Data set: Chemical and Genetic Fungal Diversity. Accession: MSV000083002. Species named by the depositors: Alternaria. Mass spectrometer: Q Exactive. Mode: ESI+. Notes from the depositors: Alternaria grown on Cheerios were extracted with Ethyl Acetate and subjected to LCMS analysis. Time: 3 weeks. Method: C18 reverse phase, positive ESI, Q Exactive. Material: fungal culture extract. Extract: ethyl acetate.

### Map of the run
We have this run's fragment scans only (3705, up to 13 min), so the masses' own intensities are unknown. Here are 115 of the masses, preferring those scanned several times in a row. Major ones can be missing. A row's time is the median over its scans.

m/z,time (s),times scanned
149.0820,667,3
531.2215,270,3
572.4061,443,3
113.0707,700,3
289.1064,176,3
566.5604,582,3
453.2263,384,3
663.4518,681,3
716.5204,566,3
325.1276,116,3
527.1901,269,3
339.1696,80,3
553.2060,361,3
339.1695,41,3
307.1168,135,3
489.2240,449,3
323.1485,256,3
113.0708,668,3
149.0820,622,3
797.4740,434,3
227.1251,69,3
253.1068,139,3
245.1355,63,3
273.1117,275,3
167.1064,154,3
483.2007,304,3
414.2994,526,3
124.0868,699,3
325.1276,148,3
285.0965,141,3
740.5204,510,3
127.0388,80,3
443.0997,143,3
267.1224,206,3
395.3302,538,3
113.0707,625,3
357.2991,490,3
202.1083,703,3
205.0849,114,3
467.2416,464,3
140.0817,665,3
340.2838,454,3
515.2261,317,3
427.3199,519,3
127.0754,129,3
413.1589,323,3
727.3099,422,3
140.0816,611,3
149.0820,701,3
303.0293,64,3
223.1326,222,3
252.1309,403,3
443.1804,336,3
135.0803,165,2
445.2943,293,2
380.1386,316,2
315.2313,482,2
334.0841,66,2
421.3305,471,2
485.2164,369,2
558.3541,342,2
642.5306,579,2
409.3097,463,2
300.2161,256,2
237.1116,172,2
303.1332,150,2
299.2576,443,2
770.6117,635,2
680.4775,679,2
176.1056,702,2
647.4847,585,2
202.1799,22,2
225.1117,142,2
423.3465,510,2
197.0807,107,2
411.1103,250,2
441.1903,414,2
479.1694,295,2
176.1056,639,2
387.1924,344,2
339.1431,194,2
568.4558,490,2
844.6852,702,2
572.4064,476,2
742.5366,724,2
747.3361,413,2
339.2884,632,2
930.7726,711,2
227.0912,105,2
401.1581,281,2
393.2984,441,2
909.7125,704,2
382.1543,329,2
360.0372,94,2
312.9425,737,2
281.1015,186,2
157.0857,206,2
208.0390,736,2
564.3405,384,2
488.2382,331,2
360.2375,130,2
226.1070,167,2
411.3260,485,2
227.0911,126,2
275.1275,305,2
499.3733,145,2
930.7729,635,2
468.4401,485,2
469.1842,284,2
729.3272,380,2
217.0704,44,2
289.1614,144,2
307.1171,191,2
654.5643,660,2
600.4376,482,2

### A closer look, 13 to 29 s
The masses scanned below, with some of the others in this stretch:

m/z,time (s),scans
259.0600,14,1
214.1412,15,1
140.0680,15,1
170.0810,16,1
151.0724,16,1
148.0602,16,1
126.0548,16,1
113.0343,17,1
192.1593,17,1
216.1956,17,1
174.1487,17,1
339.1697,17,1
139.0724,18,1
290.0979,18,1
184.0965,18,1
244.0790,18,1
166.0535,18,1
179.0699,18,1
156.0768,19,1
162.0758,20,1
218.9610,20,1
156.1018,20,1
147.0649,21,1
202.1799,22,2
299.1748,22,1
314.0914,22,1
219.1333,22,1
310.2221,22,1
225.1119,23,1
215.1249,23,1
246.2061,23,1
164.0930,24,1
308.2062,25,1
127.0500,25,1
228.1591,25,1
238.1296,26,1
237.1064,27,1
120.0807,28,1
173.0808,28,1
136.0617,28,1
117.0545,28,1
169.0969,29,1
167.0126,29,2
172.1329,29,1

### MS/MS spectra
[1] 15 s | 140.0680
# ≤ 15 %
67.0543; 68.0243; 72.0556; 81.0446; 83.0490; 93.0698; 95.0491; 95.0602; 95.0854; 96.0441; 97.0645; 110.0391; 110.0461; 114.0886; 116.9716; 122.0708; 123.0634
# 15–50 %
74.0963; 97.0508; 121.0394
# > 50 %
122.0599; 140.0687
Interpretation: Best ion formula, uncertain: C5H11NNaO2+. Possibly formed in the source.

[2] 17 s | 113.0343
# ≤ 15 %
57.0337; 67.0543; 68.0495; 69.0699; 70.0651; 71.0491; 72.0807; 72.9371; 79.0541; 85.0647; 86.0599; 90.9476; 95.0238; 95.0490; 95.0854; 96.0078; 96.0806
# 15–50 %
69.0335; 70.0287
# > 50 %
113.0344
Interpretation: [M+H]+ of C4H4N2O2, probably Uracil, O=c1cc[nH]c(=O)[nH]1. Estimated probability 0.78.
Peak assignments:
m/z 57.0337 C3H5O+
m/z 70.0287 C3H4NO+
m/z 95.0238 C4H3N2O+
m/z 96.0078 C4H2NO2+
m/z 113.0344 C4H5N2O2+ precursor
Ranked candidates for C4H4N2O2 [M+H]+:
0.78 Uracil, O=c1cc[nH]c(=O)[nH]1
0.22 none of these

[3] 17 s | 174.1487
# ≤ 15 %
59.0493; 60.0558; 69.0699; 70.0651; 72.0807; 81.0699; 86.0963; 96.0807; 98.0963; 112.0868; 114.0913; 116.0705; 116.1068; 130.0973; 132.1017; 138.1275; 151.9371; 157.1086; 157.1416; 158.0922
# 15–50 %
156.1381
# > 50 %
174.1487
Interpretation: Composition C9H20NO2+; not identified further. Estimated probability 1.00.
Peak assignments:
m/z 59.0493 C3H7O+
m/z 69.0699 C5H9+
m/z 70.0651 C4H8N+
m/z 72.0807 C4H10N+
m/z 81.0699 C6H9+
m/z 86.0963 C5H12N+
m/z 96.0807 C6H10N+
m/z 98.0963 C6H12N+
m/z 114.0913 C6H12NO+
m/z 116.0705 C5H10NO2+
m/z 116.1068 C6H14NO+
m/z 138.1275 C9H16N+
m/z 156.1381 C9H18NO+
m/z 174.1487 C9H20NO2+ precursor

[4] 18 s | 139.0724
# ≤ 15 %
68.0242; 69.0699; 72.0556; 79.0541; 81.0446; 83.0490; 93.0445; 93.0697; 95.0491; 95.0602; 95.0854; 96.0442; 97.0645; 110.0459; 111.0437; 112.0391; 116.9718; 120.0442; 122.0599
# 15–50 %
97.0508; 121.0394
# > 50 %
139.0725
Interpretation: Composition C4H7N6+; not identified further. This scan alone may not settle the call.

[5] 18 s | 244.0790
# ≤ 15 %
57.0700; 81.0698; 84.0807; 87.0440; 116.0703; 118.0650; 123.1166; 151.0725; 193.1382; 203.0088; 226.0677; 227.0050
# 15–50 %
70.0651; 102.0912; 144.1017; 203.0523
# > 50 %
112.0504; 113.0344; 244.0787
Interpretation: Composition C8H15NNaO6+; not identified further. This scan alone may not settle the call.

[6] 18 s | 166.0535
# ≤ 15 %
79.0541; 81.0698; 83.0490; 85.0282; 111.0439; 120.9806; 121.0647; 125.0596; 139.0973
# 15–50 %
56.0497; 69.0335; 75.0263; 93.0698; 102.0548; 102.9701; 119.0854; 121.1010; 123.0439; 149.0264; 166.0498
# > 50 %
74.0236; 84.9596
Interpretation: [M+H]+ of C5H11NO3S; a weak lead is Methionine sulfoxide, C[S+]([O-])CCC(N)C(=O)O or something close to it.

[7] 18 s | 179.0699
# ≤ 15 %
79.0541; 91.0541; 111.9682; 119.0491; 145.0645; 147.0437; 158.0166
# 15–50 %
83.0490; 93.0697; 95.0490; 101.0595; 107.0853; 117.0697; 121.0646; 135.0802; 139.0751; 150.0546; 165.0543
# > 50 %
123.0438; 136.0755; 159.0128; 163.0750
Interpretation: Best ion formula, uncertain: C10H11O3+. Estimated probability 0.86.
Peak assignments:
m/z 79.0541 C6H7+
m/z 83.0490 C5H7O+
m/z 91.0541 C7H7+
m/z 93.0697 C7H9+
m/z 95.0490 C6H7O+
m/z 107.0853 C8H11+
m/z 117.0697 C9H9+
m/z 119.0491 C8H7O+
m/z 121.0646 C8H9O+
m/z 123.0438 C7H7O2+
m/z 135.0802 C9H11O+
m/z 147.0437 C9H7O2+
m/z 165.0543 C9H9O3+

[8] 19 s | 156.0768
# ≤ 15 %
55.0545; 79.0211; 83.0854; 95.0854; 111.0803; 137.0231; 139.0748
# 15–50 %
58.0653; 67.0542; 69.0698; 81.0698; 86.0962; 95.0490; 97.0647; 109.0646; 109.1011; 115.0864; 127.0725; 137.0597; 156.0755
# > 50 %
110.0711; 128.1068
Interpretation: Ion C6H10N3O2+, likely [M+H]+ of C6H9N3O2; structure open.

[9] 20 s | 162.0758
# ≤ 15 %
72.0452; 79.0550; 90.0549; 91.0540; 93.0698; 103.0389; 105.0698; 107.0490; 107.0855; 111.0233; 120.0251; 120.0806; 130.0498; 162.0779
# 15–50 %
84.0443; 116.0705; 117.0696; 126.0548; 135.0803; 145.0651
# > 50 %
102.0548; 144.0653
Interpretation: Ion C6H12NO4+, likely [M+H]+ of C6H11NO4; structure open. Estimated probability 0.89.
Peak assignments:
m/z 72.0452 C3H6NO+
m/z 84.0443 C4H6NO+
m/z 90.0549 C3H8NO2+
m/z 102.0548 C4H8NO2+
m/z 103.0389 C4H7O3+
m/z 116.0705 C5H10NO2+
m/z 126.0548 C6H8NO2+
m/z 130.0498 C5H8NO3+
m/z 144.0653 C6H10NO3+

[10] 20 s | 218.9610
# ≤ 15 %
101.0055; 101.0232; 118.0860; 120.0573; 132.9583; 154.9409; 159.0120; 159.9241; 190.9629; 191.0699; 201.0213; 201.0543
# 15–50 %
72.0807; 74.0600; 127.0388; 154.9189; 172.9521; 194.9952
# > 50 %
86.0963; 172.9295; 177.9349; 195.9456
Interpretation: Likely iron adduct ion: FeC5H8N2O2Cl+. Estimated probability 0.89.

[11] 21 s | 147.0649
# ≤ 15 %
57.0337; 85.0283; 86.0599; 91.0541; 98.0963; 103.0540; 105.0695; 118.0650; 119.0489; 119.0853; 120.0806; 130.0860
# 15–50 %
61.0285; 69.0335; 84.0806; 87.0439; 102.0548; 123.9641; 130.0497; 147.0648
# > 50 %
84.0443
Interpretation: Losses from the precursor: C2H4O2 to 87.0439. Fragments with one fitting formula: 102.0548 C4H8NO2+, 87.0439 C4H7O2+, 86.0599 C4H8NO+, 85.0283 C4H5O2+, 84.0806 C5H10N+, 84.0443 C4H6NO+, 69.0335 C4H5O+, 61.0285 C2H5O2+, 57.0337 C3H5O+. Commonly read as 84.0806 (lysine or pipecolate immonium), 84.0443 (glutamate or glutamine fragment), though other structures fit. Formula: undetermined. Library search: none.

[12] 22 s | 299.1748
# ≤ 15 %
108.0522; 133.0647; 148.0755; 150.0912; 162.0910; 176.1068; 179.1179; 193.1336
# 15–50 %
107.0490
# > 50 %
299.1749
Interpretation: Best ion formula, uncertain: C18H23N2O2+. Estimated probability 0.84.
Peak assignments:
m/z 107.0490 C7H7O+
m/z 133.0647 C9H9O+
m/z 148.0755 C9H10NO+
m/z 150.0912 C9H12NO+
m/z 162.0910 C10H12NO+
m/z 176.1068 C11H14NO+
m/z 179.1179 C10H15N2O+
m/z 193.1336 C11H17N2O+
m/z 299.1749 C18H23N2O2+ precursor

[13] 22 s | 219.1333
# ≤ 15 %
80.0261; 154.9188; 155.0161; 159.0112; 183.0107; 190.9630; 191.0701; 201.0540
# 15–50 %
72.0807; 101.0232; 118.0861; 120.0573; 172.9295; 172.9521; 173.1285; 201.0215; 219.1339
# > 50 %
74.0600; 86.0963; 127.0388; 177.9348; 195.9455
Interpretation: Ion C9H19N2O4+, likely [M+H]+ of C9H18N2O4; structure open. Estimated probability 0.81.
Peak assignments:
m/z 72.0807 C4H10N+
m/z 74.0600 C3H8NO+
m/z 80.0261 C5H4O+•
m/z 86.0963 C5H12N+
m/z 101.0232 C4H5O3+
m/z 118.0861 C5H12NO2+
m/z 120.0573 C8H8O+•
m/z 127.0388 C6H7O3+
m/z 173.1285 C8H17N2O2+
m/z 219.1339 C9H19N2O4+ precursor

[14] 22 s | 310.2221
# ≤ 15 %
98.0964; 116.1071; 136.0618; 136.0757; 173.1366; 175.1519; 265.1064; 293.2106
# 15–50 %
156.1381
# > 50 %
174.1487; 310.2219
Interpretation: Best ion formula, uncertain: C14H32NO6+. Estimated probability 0.90.
Peak assignments:
m/z 98.0964 C6H12N+
m/z 116.1071 C6H14NO+
m/z 136.0757 C8H10NO+
m/z 156.1381 C9H18NO+
m/z 174.1487 C9H20NO2+
m/z 310.2219 C14H32NO6+ precursor

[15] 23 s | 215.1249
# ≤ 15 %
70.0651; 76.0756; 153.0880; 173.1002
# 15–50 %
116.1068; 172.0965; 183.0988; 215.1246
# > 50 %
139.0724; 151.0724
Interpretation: Tentatively 2-N,4-N-bis(methoxymethyl)-1,3,5-triazine-2,4,6-triamine, COCNc1nc(N)nc(NCOC)n1 (C7H14N6O2, [M+H]+). Estimated probability 0.67. Class: Triazines.
Peak assignments:
m/z 70.0651 C4H8N+
m/z 76.0756 C3H10NO+
m/z 183.0988 C6H11N6O+
m/z 215.1246 C7H15N6O2+ precursor
Ranked candidates for C7H14N6O2 [M+H]+:
0.67 2-N,4-N-bis(methoxymethyl)-1,3,5-triazine-2,4,6-triamine, COCNc1nc(N)nc(NCOC)n1
0.10 2-N,2-N-bis(methoxymethyl)-1,3,5-triazine-2,4,6-triamine, COCN(COC)c1nc(N)nc(N)n1
0.23 none of these

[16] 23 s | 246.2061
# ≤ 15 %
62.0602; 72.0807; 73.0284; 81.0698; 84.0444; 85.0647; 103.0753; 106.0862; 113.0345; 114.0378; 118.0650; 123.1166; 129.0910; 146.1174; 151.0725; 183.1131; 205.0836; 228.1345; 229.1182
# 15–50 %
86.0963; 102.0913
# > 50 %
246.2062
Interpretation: Best ion formula, uncertain: C13H28NO3+. Estimated probability 0.81.
Peak assignments:
m/z 62.0602 C2H8NO+
m/z 72.0807 C4H10N+
m/z 73.0284 C3H5O2+
m/z 81.0698 C6H9+
m/z 84.0444 C4H6NO+
m/z 85.0647 C5H9O+
m/z 86.0963 C5H12N+
m/z 102.0913 C5H12NO+
m/z 103.0753 C5H11O2+
m/z 106.0862 C4H12NO2+
m/z 123.1166 C9H15+
m/z 129.0910 C7H13O2+
m/z 146.1174 C7H16NO2+
m/z 246.2062 C13H28NO3+ precursor
Ranked candidates for C13H27NO3 [M+H]+:
0.07 CC1(C)CC(O)CC(C)(C)N1CCOCCO (in silico)
0.04 CC(C)(O)CON1C(C)(C)CC(O)CC1(C)C
0.89 none of these

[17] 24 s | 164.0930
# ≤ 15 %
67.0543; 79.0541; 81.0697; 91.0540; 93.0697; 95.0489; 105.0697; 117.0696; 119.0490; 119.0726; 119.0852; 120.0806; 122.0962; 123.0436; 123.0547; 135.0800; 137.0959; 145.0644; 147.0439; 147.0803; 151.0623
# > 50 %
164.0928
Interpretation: Losses from the precursor: CH3NO to 119.0726. Fragments with one fitting formula: 135.0800 C9H11O+, 123.0547 C6H7N2O+, 122.0962 C8H12N+, 120.0806 C8H10N+, 119.0852 C9H11+, 117.0696 C9H9+, 105.0697 C8H9+, 95.0489 C6H7O+, 93.0697 C7H9+, 91.0540 C7H7+. Commonly read as 120.0806 (phenylalanine immonium), 91.0540 (benzyl or tropylium), though other structures fit. Formula: undetermined. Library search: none.

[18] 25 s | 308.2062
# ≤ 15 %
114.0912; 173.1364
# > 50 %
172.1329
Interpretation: Fragments with one fitting formula: 172.1329 C9H18NO2+, 114.0912 C6H12NO+. Candidate ion formulas, none certain: C14H30NO6+, score 0.75. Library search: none.

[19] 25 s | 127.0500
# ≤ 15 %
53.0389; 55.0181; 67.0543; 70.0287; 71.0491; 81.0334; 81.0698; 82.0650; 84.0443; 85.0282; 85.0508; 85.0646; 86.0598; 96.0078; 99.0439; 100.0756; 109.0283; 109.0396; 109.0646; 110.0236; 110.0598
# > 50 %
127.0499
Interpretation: Ion C5H7N2O2+, likely [M+H]+ of C5H6N2O2; structure open.

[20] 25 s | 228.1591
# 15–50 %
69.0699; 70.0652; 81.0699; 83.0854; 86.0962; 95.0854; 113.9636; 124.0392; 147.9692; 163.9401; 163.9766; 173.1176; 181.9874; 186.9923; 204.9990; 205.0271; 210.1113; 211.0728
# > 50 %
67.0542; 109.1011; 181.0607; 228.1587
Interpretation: Composition C12H22NO3+; not identified further. Estimated probability 0.91.
Peak assignments:
m/z 67.0542 C5H7+
m/z 69.0699 C5H9+
m/z 81.0699 C6H9+
m/z 83.0854 C6H11+
m/z 95.0854 C7H11+
m/z 109.1011 C8H13+
m/z 173.1176 C9H17O3+
m/z 228.1587 C12H22NO3+ precursor

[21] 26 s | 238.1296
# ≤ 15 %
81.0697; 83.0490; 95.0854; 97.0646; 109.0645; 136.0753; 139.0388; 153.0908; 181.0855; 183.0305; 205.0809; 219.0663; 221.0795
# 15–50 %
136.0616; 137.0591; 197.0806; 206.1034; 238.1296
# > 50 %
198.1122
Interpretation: Composition C10H16N5O2+; not identified further. This scan alone may not settle the call.

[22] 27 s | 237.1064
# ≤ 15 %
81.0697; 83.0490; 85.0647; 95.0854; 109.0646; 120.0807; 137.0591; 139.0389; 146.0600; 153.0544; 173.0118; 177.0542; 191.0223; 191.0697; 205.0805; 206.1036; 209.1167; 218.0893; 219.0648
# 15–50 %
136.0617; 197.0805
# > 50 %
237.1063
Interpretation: Comes out with scan 15, and the two masses fit one molecule, C7H14N6O2, as [M+H]+ there and [M+Na]+ here. Without that clue: Losses from the precursor: CH4O to 205.0805. Fragments with one fitting formula: 120.0807 C8H10N+, 109.0646 C7H9O+, 95.0854 C7H11+, 85.0647 C5H9O+, 83.0490 C5H7O+, 81.0697 C6H9+. Formula: undetermined. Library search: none.

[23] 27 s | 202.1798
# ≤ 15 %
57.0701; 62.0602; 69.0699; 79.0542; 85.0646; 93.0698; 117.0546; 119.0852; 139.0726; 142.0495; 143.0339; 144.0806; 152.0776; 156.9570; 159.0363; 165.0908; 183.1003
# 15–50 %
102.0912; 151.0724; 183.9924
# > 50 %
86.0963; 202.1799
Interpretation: Composition C11H24NO2+; not identified further. Estimated probability 0.98.
Peak assignments:
m/z 57.0701 C4H9+
m/z 62.0602 C2H8NO+
m/z 69.0699 C5H9+
m/z 79.0542 C6H7+
m/z 85.0646 C5H9O+
m/z 86.0963 C5H12N+
m/z 93.0698 C7H9+
m/z 102.0912 C5H12NO+
m/z 202.1799 C11H24NO2+ precursor
Ranked candidates for C11H23NO2 [M+H]+:
0.19 4-Hydroxy-1-(2-hydroxyethyl)-2,2,6,6-tetramethylpiperidine, CC1(C)CC(O)CC(C)(C)N1CCO
0.81 none of these

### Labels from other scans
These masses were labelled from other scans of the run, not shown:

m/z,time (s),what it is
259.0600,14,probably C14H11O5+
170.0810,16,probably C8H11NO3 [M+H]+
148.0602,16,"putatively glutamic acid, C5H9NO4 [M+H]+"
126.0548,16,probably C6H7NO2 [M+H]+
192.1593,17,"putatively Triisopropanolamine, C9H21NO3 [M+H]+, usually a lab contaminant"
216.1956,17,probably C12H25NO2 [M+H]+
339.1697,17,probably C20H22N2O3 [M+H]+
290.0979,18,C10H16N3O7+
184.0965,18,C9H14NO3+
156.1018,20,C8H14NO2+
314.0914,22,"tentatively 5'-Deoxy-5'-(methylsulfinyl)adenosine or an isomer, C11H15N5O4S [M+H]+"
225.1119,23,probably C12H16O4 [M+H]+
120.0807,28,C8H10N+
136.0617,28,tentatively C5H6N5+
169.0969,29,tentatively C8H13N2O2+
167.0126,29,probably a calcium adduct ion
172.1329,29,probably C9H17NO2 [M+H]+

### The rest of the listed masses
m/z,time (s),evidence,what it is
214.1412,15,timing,"probably [M+Na]+ of the molecule that gives 192.1593 (putatively Triisopropanolamine), usually a lab contaminant"
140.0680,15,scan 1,tentatively C5H11NNaO2+
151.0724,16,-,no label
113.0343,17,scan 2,"likely Uracil, C4H4N2O2 [M+H]+"
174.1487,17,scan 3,C9H20NO2+
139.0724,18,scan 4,probably C4H7N6+
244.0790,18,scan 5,probably C8H15NNaO6+
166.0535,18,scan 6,"tentatively Methionine sulfoxide or an isomer, C5H11NO3S [M+H]+"
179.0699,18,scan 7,tentatively C10H11O3+
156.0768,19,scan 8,probably C6H9N3O2 [M+H]+
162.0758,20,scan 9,probably C6H11NO4 [M+H]+
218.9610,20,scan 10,probably an iron adduct ion
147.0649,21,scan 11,no label
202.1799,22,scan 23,C11H24NO2+
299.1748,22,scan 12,tentatively C18H23N2O2+
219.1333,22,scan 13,probably C9H18N2O4 [M+H]+
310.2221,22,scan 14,tentatively C14H32NO6+
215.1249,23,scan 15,"tentatively 2-N,4-N-bis(methoxymethyl)-1,3,5-triazine-2,4,6-triamine, C7H14N6O2 [M+H]+, usually a lab contaminant"
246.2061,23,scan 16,tentatively C13H28NO3+
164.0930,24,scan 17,no label
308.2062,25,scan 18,no label
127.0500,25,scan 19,probably C5H6N2O2 [M+H]+
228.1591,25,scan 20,C12H22NO3+
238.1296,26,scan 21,probably C10H16N5O2+
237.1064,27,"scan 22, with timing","probably [M+Na]+ of the molecule that gives 215.1249 (C7H14N6O2), usually a lab contaminant"
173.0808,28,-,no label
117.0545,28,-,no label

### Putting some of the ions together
- At 17 s, 2 masses probably come from one molecule, putatively Triisopropanolamine (C9H21NO3), usually a lab contaminant: 192.1593 [M+H]+ and 214.1412 [M+Na]+.
- At 23 s, 2 masses probably come from one molecule, tentatively 2-N,4-N-bis(methoxymethyl)-1,3,5-triazine-2,4,6-triamine (C7H14N6O2), usually a lab contaminant: 215.1249 [M+H]+ and 237.1064 [M+Na]+.